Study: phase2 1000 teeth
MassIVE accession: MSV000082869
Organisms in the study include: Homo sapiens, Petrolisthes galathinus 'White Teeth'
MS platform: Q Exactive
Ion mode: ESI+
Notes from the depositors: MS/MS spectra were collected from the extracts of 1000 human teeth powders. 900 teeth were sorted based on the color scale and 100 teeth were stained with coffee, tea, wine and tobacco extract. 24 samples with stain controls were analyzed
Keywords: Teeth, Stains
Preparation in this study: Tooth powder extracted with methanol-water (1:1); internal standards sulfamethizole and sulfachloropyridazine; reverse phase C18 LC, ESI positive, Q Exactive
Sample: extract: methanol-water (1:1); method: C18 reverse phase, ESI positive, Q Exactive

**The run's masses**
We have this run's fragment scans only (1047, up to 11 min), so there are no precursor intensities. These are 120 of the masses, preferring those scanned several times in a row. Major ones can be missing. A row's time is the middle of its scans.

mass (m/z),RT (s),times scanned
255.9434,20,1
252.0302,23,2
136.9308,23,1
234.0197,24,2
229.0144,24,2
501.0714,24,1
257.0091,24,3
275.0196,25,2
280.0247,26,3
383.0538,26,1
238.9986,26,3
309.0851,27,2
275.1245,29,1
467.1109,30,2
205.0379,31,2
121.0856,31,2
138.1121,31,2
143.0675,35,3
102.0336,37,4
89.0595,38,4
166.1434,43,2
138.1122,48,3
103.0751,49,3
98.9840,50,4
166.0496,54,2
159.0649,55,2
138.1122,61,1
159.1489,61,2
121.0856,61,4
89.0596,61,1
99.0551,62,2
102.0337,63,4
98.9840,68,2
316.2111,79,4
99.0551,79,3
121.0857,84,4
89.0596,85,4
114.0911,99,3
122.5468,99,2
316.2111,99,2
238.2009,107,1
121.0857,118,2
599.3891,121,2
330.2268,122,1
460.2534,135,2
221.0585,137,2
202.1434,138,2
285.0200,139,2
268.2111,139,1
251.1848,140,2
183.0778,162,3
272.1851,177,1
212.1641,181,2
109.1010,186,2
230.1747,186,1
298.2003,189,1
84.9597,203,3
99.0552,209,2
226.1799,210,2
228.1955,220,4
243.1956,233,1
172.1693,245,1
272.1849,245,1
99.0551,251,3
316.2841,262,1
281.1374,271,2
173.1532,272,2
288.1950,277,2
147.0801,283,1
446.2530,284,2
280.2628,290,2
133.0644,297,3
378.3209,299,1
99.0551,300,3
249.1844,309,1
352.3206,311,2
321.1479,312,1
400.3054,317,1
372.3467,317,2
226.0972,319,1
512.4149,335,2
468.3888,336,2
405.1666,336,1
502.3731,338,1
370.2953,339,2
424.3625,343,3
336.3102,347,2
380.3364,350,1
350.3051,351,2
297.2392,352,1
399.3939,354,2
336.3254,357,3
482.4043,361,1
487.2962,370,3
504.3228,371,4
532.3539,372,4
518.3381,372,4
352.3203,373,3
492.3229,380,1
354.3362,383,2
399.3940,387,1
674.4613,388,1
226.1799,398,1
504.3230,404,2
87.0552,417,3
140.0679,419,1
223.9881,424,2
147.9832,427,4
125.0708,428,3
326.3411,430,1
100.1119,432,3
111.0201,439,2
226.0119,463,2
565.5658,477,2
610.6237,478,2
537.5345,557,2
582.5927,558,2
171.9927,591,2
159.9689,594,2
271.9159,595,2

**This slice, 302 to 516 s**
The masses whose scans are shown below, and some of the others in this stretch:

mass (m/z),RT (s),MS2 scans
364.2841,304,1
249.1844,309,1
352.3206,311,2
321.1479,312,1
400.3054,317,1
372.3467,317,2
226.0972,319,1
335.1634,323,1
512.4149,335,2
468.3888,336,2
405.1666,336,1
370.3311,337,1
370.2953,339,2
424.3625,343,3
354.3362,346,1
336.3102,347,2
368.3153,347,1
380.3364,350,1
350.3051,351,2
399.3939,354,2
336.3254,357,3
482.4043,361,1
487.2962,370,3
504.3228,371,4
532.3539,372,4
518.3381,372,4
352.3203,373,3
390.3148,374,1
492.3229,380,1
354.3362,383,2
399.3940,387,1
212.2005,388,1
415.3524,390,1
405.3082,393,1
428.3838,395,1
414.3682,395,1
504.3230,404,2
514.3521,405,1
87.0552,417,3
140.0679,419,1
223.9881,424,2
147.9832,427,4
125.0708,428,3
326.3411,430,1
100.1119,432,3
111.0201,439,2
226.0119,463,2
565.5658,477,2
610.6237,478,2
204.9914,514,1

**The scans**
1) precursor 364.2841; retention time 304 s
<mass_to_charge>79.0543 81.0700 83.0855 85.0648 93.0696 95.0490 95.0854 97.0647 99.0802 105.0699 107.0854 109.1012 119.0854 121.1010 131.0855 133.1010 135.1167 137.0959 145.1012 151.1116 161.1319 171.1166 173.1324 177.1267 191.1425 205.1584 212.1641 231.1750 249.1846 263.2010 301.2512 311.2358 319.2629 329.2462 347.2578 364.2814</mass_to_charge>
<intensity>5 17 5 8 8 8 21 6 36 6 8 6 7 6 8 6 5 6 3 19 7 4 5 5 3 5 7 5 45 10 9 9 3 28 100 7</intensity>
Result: Composition C22H38NO3+; not identified further.
Annotated peaks: m/z 79.0543 C6H7+ | m/z 81.0700 C6H9+ | m/z 83.0855 C6H11+ | m/z 85.0648 C5H9O+ | m/z 93.0696 C7H9+ | m/z 95.0490 C6H7O+ | m/z 95.0854 C7H11+ | m/z 97.0647 C6H9O+ | m/z 99.0802 C6H11O+ | m/z 105.0699 C8H9+ | m/z 107.0854 C8H11+ | m/z 109.1012 C8H13+ | m/z 119.0854 C9H11+ | m/z 121.1010 C9H13+ | m/z 131.0855 C10H11+ | m/z 133.1010 C10H13+ | m/z 135.1167 C10H15+ | m/z 137.0959 C9H13O+ | m/z 151.1116 C10H15O+ | m/z 161.1319 C12H17+ | m/z 171.1166 C13H15+ | m/z 173.1324 C13H17+ | m/z 177.1267 C12H17O+ | m/z 205.1584 C14H21O+ | m/z 212.1641 C12H22NO2+ | m/z 231.1750 C16H23O+ | m/z 249.1846 C16H25O2+ | m/z 263.2010 C17H27O2+ | m/z 301.2512 C21H33O+ | m/z 311.2358 C22H31O+ | m/z 329.2462 C22H33O2+ | m/z 347.2578 C22H35O3+ | m/z 364.2814 C22H38NO3+ precursor

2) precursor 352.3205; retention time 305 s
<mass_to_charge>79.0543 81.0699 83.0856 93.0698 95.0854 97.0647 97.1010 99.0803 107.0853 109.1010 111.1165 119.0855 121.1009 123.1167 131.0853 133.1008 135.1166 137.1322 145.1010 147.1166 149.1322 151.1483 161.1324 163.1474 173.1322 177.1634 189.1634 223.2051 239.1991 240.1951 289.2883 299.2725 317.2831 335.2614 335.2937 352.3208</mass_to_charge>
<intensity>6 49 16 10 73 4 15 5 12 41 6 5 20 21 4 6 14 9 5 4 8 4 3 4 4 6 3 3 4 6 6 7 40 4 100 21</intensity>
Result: A weak lead: FA 22:3, C22H38O2, [M+NH4]+.
Annotated peaks: m/z 79.0543 C6H7+ | m/z 81.0699 C6H9+ | m/z 83.0856 C6H11+ | m/z 93.0698 C7H9+ | m/z 95.0854 C7H11+ | m/z 97.0647 C6H9O+ | m/z 97.1010 C7H13+ | m/z 99.0803 C6H11O+ | m/z 107.0853 C8H11+ | m/z 109.1010 C8H13+ | m/z 111.1165 C8H15+ | m/z 119.0855 C9H11+ | m/z 121.1009 C9H13+ | m/z 123.1167 C9H15+ | m/z 133.1008 C10H13+ | m/z 135.1166 C10H15+ | m/z 137.1322 C10H17+ | m/z 145.1010 C11H13+ | m/z 149.1322 C11H17+ | m/z 173.1322 C13H17+ | m/z 177.1634 C13H21+ | m/z 240.1951 C14H26NO2+ | m/z 289.2883 C21H37+ | m/z 299.2725 C22H35+ | m/z 317.2831 C22H37O+ | m/z 335.2937 C22H39O2+ | m/z 352.3208 C22H42NO2+ precursor

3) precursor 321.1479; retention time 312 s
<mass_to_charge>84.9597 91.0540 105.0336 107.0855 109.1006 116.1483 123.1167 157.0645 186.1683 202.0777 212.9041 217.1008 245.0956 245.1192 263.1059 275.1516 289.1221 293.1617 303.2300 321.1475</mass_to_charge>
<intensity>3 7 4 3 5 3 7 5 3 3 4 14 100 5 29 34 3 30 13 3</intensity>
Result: Best ion formula, uncertain: C21H21O3+.
Annotated peaks: m/z 91.0540 C7H7+ | m/z 105.0336 C7H5O+ | m/z 109.1006 C8H13+ | m/z 123.1167 C9H15+ | m/z 157.0645 C11H9O+ | m/z 217.1008 C17H13+ | m/z 245.0956 C18H13O+ | m/z 263.1059 C18H15O2+ | m/z 321.1475 C21H21O3+ precursor

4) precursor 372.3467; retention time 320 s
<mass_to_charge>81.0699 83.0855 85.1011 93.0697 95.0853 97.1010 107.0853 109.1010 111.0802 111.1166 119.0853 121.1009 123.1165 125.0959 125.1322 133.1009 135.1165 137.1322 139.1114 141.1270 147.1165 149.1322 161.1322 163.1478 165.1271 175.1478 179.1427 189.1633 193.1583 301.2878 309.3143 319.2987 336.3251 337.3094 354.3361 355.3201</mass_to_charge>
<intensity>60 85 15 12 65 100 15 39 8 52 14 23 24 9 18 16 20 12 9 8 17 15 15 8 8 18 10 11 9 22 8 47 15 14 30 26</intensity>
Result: Composition C22H46NO3+; not identified further.
Annotated peaks: m/z 81.0699 C6H9+ | m/z 83.0855 C6H11+ | m/z 85.1011 C6H13+ | m/z 93.0697 C7H9+ | m/z 95.0853 C7H11+ | m/z 97.1010 C7H13+ | m/z 107.0853 C8H11+ | m/z 109.1010 C8H13+ | m/z 111.0802 C7H11O+ | m/z 111.1166 C8H15+ | m/z 119.0853 C9H11+ | m/z 121.1009 C9H13+ | m/z 123.1165 C9H15+ | m/z 125.0959 C8H13O+ | m/z 125.1322 C9H17+ | m/z 133.1009 C10H13+ | m/z 135.1165 C10H15+ | m/z 137.1322 C10H17+ | m/z 139.1114 C9H15O+ | m/z 141.1270 C9H17O+ | m/z 147.1165 C11H15+ | m/z 149.1322 C11H17+ | m/z 161.1322 C12H17+ | m/z 163.1478 C12H19+ | m/z 165.1271 C11H17O+ | m/z 175.1478 C13H19+ | m/z 179.1427 C12H19O+ | m/z 189.1633 C14H21+ | m/z 193.1583 C13H21O+ | m/z 301.2878 C22H37+ | m/z 309.3143 C21H41O+ | m/z 319.2987 C22H39O+ | m/z 336.3251 C22H42NO+ | m/z 337.3094 C22H41O2+ | m/z 354.3361 C22H44NO2+ | m/z 355.3201 C22H43O3+

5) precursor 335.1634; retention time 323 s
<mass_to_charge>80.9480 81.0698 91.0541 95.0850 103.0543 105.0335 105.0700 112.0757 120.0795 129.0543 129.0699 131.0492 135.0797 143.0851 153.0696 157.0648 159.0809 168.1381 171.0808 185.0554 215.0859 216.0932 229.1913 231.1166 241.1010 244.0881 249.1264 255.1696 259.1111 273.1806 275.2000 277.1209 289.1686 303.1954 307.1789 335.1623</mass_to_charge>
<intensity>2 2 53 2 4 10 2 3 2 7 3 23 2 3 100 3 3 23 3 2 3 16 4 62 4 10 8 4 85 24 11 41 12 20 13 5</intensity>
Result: Best ion formula, uncertain: C22H23O3+.
Candidates for C22H22O3 [M+H]+, with the chance of each: 0.10 COCCOC(=O)C12C(c3ccccc3)CC3c4ccccc4C1C32 | 0.06 COCCOC(=O)C12c3ccccc3C1C=CCC2c1ccccc1 | 0.84 something else
Annotated peaks: m/z 91.0541 C7H7+ | m/z 103.0543 C8H7+ | m/z 105.0335 C7H5O+ | m/z 129.0543 C6H9O3+ | m/z 131.0492 C9H7O+ | m/z 153.0696 C12H9+ | m/z 216.0932 C17H12+• | m/z 231.1166 C18H15+ | m/z 241.1010 C19H13+ | m/z 249.1264 C18H17O+ | m/z 259.1111 C19H15O+ | m/z 277.1209 C19H17O2+ | m/z 335.1623 C22H23O3+ precursor

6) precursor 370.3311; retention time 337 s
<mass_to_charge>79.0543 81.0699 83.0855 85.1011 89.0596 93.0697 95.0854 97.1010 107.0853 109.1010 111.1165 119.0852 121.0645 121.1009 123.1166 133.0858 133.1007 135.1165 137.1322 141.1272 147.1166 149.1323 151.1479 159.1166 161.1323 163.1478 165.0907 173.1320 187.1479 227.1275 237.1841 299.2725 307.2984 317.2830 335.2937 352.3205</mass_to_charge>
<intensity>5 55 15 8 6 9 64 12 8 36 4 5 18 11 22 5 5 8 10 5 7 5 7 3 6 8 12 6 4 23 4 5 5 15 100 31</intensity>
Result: Composition C22H44NO3+; not identified further.
Annotated peaks: m/z 79.0543 C6H7+ | m/z 81.0699 C6H9+ | m/z 83.0855 C6H11+ | m/z 85.1011 C6H13+ | m/z 93.0697 C7H9+ | m/z 95.0854 C7H11+ | m/z 97.1010 C7H13+ | m/z 107.0853 C8H11+ | m/z 109.1010 C8H13+ | m/z 111.1165 C8H15+ | m/z 119.0852 C9H11+ | m/z 121.0645 C8H9O+ | m/z 121.1009 C9H13+ | m/z 123.1166 C9H15+ | m/z 133.1007 C10H13+ | m/z 135.1165 C10H15+ | m/z 137.1322 C10H17+ | m/z 141.1272 C9H17O+ | m/z 147.1166 C11H15+ | m/z 149.1323 C11H17+ | m/z 151.1479 C11H19+ | m/z 161.1323 C12H17+ | m/z 163.1478 C12H19+ | m/z 165.0907 C10H13O2+ | m/z 173.1320 C13H17+ | m/z 187.1479 C14H19+ | m/z 299.2725 C22H35+ | m/z 307.2984 C21H39O+ | m/z 317.2830 C22H37O+ | m/z 335.2937 C22H39O2+ | m/z 352.3205 C22H42NO2+

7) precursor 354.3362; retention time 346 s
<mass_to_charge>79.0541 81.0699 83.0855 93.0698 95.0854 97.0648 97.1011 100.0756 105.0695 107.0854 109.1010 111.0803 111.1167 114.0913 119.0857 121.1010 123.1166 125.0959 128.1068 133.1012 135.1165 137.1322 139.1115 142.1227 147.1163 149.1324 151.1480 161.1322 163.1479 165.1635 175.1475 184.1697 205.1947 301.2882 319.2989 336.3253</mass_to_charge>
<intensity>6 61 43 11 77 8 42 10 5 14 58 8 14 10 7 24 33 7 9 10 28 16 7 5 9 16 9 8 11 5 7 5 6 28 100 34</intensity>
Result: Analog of FA 22:1 amide; mass difference +15.9949, +O. (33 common, 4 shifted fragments) Formula C22H43NO2, [M+H]+. Treat the relationship as a lead only.
Annotated peaks: m/z 81.0699 C6H9+ | m/z 83.0855 C6H11+ | m/z 93.0698 C7H9+ | m/z 95.0854 C7H11+ | m/z 97.0648 C6H9O+ | m/z 97.1011 C7H13+ | m/z 100.0756 C5H10NO+ | m/z 107.0854 C8H11+ | m/z 109.1010 C8H13+ | m/z 111.0803 C7H11O+ | m/z 111.1167 C8H15+ | m/z 114.0913 C6H12NO+ | m/z 121.1010 C9H13+ | m/z 123.1166 C9H15+ | m/z 125.0959 C8H13O+ | m/z 128.1068 C7H14NO+ | m/z 135.1165 C10H15+ | m/z 137.1322 C10H17+ | m/z 139.1115 C9H15O+ | m/z 142.1227 C8H16NO+ | m/z 149.1324 C11H17+ | m/z 151.1480 C11H19+ | m/z 163.1479 C12H19+ | m/z 184.1697 C11H22NO+ | m/z 319.2989 C22H39O+

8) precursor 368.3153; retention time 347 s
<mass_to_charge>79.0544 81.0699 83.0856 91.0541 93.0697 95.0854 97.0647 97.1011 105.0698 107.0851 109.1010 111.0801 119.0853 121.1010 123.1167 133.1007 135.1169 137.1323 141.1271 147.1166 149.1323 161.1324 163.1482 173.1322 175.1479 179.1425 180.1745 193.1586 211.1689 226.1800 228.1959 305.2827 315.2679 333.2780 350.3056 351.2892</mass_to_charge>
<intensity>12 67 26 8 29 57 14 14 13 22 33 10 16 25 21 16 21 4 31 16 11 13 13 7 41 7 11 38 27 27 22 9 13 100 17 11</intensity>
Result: A weak lead: FA 20:1 amide of glycine, C22H41NO3, [M+H]+.
Annotated peaks: m/z 79.0544 C6H7+ | m/z 81.0699 C6H9+ | m/z 83.0856 C6H11+ | m/z 91.0541 C7H7+ | m/z 93.0697 C7H9+ | m/z 95.0854 C7H11+ | m/z 97.0647 C6H9O+ | m/z 97.1011 C7H13+ | m/z 105.0698 C8H9+ | m/z 107.0851 C8H11+ | m/z 109.1010 C8H13+ | m/z 111.0801 C7H11O+ | m/z 119.0853 C9H11+ | m/z 121.1010 C9H13+ | m/z 123.1167 C9H15+ | m/z 133.1007 C10H13+ | m/z 135.1169 C10H15+ | m/z 137.1323 C10H17+ | m/z 141.1271 C9H17O+ | m/z 147.1166 C11H15+ | m/z 149.1323 C11H17+ | m/z 161.1324 C12H17+ | m/z 163.1482 C12H19+ | m/z 173.1322 C13H17+ | m/z 175.1479 C13H19+ | m/z 179.1425 C12H19O+ | m/z 180.1745 C12H22N+ | m/z 193.1586 C13H21O+ | m/z 211.1689 C13H23O2+ | m/z 226.1800 C13H24NO2+ | m/z 228.1959 C13H26NO2+ | m/z 305.2827 C21H37O+ | m/z 315.2679 C22H35O+ | m/z 333.2780 C22H37O2+ | m/z 350.3056 C22H40NO2+ | m/z 351.2892 C22H39O3+

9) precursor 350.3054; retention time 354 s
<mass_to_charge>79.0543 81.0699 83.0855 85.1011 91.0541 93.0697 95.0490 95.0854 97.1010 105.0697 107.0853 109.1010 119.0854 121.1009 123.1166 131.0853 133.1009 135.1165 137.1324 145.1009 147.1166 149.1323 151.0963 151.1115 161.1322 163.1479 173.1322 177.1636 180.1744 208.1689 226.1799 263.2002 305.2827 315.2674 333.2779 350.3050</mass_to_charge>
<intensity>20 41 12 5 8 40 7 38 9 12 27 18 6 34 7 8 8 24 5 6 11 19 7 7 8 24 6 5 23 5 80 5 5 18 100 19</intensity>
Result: Elutes with scan 8, and together they fit one molecule, C22H41NO3, as [M+H]+ there and [M+H-H2O]+ here. That would make the ion C22H40NO2+.
Annotated peaks: m/z 79.0543 C6H7+ | m/z 81.0699 C6H9+ | m/z 83.0855 C6H11+ | m/z 85.1011 C6H13+ | m/z 91.0541 C7H7+ | m/z 93.0697 C7H9+ | m/z 95.0490 C6H7O+ | m/z 95.0854 C7H11+ | m/z 97.1010 C7H13+ | m/z 105.0697 C8H9+ | m/z 107.0853 C8H11+ | m/z 109.1010 C8H13+ | m/z 119.0854 C9H11+ | m/z 121.1009 C9H13+ | m/z 123.1166 C9H15+ | m/z 131.0853 C10H11+ | m/z 133.1009 C10H13+ | m/z 135.1165 C10H15+ | m/z 137.1324 C10H17+ | m/z 145.1009 C11H13+ | m/z 147.1166 C11H15+ | m/z 149.1323 C11H17+ | m/z 151.1115 C10H15O+ | m/z 161.1322 C12H17+ | m/z 163.1479 C12H19+ | m/z 173.1322 C13H17+ | m/z 177.1636 C13H21+ | m/z 180.1744 C12H22N+ | m/z 208.1689 C13H22NO+ | m/z 226.1799 C13H24NO2+ | m/z 263.2002 C17H27O2+ | m/z 305.2827 C21H37O+ | m/z 315.2674 C22H35O+ | m/z 333.2779 C22H37O2+ | m/z 350.3050 C22H40NO2+ precursor

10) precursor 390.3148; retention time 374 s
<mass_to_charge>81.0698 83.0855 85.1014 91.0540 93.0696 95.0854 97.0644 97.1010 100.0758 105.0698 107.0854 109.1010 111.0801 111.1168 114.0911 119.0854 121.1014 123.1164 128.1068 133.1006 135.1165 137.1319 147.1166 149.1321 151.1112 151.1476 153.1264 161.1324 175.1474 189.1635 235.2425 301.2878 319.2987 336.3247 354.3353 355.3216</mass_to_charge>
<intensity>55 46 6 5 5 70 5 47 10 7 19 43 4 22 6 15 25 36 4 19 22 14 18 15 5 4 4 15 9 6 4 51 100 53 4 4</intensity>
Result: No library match. No formula scored well. Small ions: 161.1324 C12H17+, 149.1321 C11H17+, 147.1166 C11H15+, 137.1319 C10H17+, 135.1165 C10H15+, 133.1006 C10H13+, 123.1164 C9H15+, 121.1014 C9H13+, 119.0854 C9H11+, 114.0911 C6H12NO+, 111.1168 C8H15+, 109.1010 C8H13+, 107.0854 C8H11+, 105.0698 C8H9+, 100.0758 C5H10NO+, 97.1010 C7H13+, 95.0854 C7H11+, 85.1014 C6H13+, 83.0855 C6H11+, 81.0698 C6H9+.

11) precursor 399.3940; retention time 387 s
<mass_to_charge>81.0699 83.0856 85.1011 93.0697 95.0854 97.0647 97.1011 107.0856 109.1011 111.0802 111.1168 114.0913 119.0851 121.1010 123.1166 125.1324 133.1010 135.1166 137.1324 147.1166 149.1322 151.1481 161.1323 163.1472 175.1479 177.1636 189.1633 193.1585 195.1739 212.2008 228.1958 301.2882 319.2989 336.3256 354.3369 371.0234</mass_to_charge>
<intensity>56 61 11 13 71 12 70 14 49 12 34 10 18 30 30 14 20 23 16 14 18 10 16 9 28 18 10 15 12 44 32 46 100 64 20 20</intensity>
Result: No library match. Formula candidates: C24H51N2O2+ 0.34. Precursor loses C2H7N to 354.3369. Small ions: 163.1472 C12H19+, 161.1323 C12H17+, 151.1481 C11H19+, 149.1322 C11H17+, 147.1166 C11H15+, 137.1324 C10H17+, 135.1166 C10H15+, 133.1010 C10H13+, 125.1324 C9H17+, 123.1166 C9H15+, 121.1010 C9H13+, 119.0851 C9H11+, 114.0913 C6H12NO+, 111.1168 C8H15+, 111.0802 C7H11O+, 109.1011 C8H13+, 107.0856 C8H11+, 97.1011 C7H13+, 97.0647 C6H9O+, 95.0854 C7H11+, 93.0697 C7H9+, 85.1011 C6H13+, 83.0856 C6H11+, 81.0699 C6H9+.

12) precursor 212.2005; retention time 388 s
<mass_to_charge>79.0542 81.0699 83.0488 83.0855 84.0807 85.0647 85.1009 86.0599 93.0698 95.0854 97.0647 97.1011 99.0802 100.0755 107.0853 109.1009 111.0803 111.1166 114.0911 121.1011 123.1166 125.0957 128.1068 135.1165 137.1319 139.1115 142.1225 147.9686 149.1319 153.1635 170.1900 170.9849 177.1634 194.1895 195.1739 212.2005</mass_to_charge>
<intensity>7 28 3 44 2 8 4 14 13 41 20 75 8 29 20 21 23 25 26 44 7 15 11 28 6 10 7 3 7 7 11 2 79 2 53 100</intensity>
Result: Composition C13H26NO+; not identified further.
Annotated peaks: m/z 79.0542 C6H7+ | m/z 81.0699 C6H9+ | m/z 83.0855 C6H11+ | m/z 85.0647 C5H9O+ | m/z 85.1009 C6H13+ | m/z 86.0599 C4H8NO+ | m/z 93.0698 C7H9+ | m/z 95.0854 C7H11+ | m/z 97.0647 C6H9O+ | m/z 97.1011 C7H13+ | m/z 99.0802 C6H11O+ | m/z 100.0755 C5H10NO+ | m/z 107.0853 C8H11+ | m/z 109.1009 C8H13+ | m/z 111.0803 C7H11O+ | m/z 111.1166 C8H15+ | m/z 114.0911 C6H12NO+ | m/z 123.1166 C9H15+ | m/z 125.0957 C8H13O+ | m/z 128.1068 C7H14NO+ | m/z 135.1165 C10H15+ | m/z 137.1319 C10H17+ | m/z 139.1115 C9H15O+ | m/z 142.1225 C8H16NO+ | m/z 149.1319 C11H17+ | m/z 153.1635 C11H21+ | m/z 170.1900 C11H24N+ | m/z 177.1634 C13H21+ | m/z 195.1739 C13H23O+ | m/z 212.2005 C13H26NO+ precursor

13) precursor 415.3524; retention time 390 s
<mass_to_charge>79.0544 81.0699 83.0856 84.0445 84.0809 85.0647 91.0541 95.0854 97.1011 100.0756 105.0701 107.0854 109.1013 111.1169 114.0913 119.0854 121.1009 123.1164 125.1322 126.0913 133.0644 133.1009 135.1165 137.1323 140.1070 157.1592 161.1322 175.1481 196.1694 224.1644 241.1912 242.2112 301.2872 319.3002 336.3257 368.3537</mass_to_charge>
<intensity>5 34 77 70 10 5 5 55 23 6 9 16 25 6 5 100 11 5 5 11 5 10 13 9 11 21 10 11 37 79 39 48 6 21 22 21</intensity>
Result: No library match. Formula candidates: C23H47N2O4+ 0.75. If right, neutral C23H46N2O4, [M+H]+. If C23H47N2O4+: fragment formulas: 336.3257 C22H42NO+, 319.3002 C22H39O+, 301.2872 C22H37+, 242.2112 C14H28NO2+, 241.1912 C13H25N2O2+, 224.1644 C13H22NO2+, 196.1694 C12H22NO+, 175.1481 C13H19+, 161.1322 C12H17+, 157.1592 C10H21O+, 140.1070 C8H14NO+, 137.1323 C10H17+, 135.1165 C10H15+, 133.1009 C10H13+, 133.0644 C9H9O+, 126.0913 C7H12NO+, 125.1322 C9H17+, 123.1164 C9H15+, 121.1009 C9H13+, 119.0854 C9H11+, 114.0913 C6H12NO+, 111.1169 C8H15+, 109.1013 C8H13+, 107.0854 C8H11+, 105.0701 C8H9+, 100.0756 C5H10NO+, 97.1011 C7H13+, 95.0854 C7H11+, 91.0541 C7H7+, 85.0647 C5H9O+, 84.0809 C5H10N+, 84.0445 C4H6NO+, 83.0856 C6H11+, 81.0699 C6H9+, 79.0544 C6H7+.

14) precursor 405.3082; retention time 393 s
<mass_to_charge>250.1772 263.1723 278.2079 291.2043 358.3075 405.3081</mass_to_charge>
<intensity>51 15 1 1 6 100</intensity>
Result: Best ion formula, uncertain: C22H42N2NaO3+.
Annotated peaks: m/z 250.1772 C13H25NNaO2+ | m/z 263.1723 C13H24N2NaO2+ | m/z 405.3081 C22H42N2NaO3+ precursor

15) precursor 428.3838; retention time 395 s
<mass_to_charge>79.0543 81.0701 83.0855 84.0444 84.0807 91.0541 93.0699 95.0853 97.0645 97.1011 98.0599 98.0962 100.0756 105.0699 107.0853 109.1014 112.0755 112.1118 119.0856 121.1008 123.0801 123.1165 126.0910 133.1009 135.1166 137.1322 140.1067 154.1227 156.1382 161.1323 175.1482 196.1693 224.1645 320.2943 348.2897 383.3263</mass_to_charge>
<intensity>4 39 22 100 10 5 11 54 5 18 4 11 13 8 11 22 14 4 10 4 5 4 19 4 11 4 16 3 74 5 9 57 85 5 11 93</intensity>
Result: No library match. Formula candidates: C24H50N3O3+ 0.55. If right, neutral C24H49N3O3, [M+H]+. If C24H50N3O3+: peaks explained: 383.3263 C22H43N2O3+, 320.2943 C21H38NO+, 224.1645 C13H22NO2+, 196.1693 C12H22NO+, 175.1482 C13H19+, 161.1323 C12H17+, 156.1382 C9H18NO+, 140.1067 C8H14NO+, 135.1166 C10H15+, 133.1009 C10H13+, 126.0910 C7H12NO+, 123.0801 C8H11O+, 119.0856 C9H11+, 112.1118 C7H14N+, 112.0755 C6H10NO+, 109.1014 C8H13+, 107.0853 C8H11+, 105.0699 C8H9+, 100.0756 C5H10NO+, 98.0962 C6H12N+, 98.0599 C5H8NO+, 97.1011 C7H13+, 97.0645 C6H9O+, 95.0853 C7H11+, 93.0699 C7H9+, 91.0541 C7H7+, 84.0807 C5H10N+, 84.0444 C4H6NO+, 83.0855 C6H11+, 81.0701 C6H9+. Precursor loses C2H7N to 383.3263.

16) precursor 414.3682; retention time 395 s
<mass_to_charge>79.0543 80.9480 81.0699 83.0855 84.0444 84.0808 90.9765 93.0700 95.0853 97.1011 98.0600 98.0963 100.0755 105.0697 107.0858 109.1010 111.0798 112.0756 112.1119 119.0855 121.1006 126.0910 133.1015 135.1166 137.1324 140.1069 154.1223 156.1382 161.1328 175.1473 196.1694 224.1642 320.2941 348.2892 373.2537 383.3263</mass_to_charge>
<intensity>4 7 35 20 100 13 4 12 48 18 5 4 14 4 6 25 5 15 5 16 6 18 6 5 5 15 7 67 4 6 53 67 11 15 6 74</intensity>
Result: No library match. Formula candidates: C23H48N3O3+ 0.49. Precursor loses CH5N to 383.3263. Small ions: 156.1382 C9H18NO+, 154.1223 C9H16NO+, 140.1069 C8H14NO+, 135.1166 C10H15+, 133.1015 C10H13+, 121.1006 C9H13+, 119.0855 C9H11+, 112.1119 C7H14N+, 112.0756 C6H10NO+, 109.1010 C8H13+, 107.0858 C8H11+, 100.0755 C5H10NO+, 97.1011 C7H13+, 95.0853 C7H11+, 93.0700 C7H9+, 84.0808 C5H10N+, 84.0444 C4H6NO+, 83.0855 C6H11+, 81.0699 C6H9+. Commonly read as 84.0444 (glutamate or glutamine fragment), though other structures fit.

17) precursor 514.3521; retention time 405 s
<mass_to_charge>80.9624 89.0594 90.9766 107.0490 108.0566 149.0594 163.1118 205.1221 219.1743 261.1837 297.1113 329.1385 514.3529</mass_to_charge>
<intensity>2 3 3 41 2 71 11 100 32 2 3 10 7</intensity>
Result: Composition C31H48NO5+; not identified further.
Annotated peaks: m/z 107.0490 C7H7O+ | m/z 149.0594 C9H9O2+ | m/z 163.1118 C11H15O+ | m/z 205.1221 C13H17O2+ | m/z 219.1743 C15H23O+ | m/z 329.1385 C19H21O5+ | m/z 514.3529 C31H48NO5+ precursor

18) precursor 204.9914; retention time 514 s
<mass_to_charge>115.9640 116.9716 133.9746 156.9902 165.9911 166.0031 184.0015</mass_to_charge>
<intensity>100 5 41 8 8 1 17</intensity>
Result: Likely inorganic or metal-containing ion.

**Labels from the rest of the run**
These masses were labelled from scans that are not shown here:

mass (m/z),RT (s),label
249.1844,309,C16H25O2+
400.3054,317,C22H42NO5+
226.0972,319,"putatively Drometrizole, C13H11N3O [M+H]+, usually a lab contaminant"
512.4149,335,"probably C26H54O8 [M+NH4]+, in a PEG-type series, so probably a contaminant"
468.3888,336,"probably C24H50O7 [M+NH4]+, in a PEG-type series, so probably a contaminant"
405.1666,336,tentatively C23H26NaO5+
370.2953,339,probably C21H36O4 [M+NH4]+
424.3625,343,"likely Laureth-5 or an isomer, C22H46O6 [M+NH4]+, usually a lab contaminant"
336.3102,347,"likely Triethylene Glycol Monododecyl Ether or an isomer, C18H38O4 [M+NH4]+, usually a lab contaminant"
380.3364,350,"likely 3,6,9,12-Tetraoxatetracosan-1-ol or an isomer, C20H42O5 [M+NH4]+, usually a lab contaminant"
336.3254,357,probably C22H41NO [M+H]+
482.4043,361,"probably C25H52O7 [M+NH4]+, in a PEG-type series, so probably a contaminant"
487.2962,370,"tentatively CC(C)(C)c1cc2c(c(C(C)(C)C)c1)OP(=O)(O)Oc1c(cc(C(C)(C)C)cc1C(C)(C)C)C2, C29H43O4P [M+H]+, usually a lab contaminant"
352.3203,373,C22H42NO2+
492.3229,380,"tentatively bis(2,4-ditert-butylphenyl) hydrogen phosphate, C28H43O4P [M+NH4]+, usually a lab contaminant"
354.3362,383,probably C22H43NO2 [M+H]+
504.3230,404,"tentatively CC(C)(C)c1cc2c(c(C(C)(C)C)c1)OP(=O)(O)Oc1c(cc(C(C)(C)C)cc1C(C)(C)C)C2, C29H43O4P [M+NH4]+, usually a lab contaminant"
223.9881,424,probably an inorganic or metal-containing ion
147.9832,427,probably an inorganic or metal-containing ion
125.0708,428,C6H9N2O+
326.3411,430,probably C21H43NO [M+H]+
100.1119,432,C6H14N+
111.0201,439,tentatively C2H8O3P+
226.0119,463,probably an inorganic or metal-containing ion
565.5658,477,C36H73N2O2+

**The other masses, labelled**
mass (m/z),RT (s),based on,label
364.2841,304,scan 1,C22H38NO3+
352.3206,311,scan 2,"tentatively FA 22:3, C22H38O2 [M+NH4]+"
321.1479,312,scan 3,tentatively C21H21O3+
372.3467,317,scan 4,C22H46NO3+
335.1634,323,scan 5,tentatively C22H23O3+
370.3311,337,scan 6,C22H44NO3+
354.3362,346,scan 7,probably C22H43NO2 [M+H]+
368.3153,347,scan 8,"tentatively FA 20:1 amide of glycine, C22H41NO3 [M+H]+"
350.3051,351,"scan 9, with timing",probably [M+H-H2O]+ of the molecule that gives 368.3153 (tentatively FA 20:1 amide of glycine)
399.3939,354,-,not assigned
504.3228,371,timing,"probably [M+NH4]+ of the molecule that gives 487.2962 (C29H43O4P), usually a lab contaminant"
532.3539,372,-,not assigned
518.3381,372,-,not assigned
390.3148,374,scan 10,not assigned
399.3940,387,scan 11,not assigned
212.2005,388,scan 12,C13H26NO+
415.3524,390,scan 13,not assigned
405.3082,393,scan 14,tentatively C22H42N2NaO3+
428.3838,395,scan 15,not assigned
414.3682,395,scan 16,not assigned
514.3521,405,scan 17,C31H48NO5+
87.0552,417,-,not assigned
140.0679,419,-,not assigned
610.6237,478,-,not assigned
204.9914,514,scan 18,probably an inorganic or metal-containing ion

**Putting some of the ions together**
- At 347 s, 2 masses probably come from one molecule, tentatively FA 20:1 amide of glycine (C22H41NO3): 368.3153 [M+H]+ and 350.3051 [M+H-H2O]+.
- At 370 s, 2 masses probably come from one molecule, tentatively CC(C)(C)c1cc2c(c(C(C)(C)C)c1)OP(=O)(O)Oc1c(cc(C(C)(C)C)cc1C(C)(C)C)C2 (C29H43O4P), usually a lab contaminant: 487.2962 [M+H]+ and 504.3228 [M+NH4]+.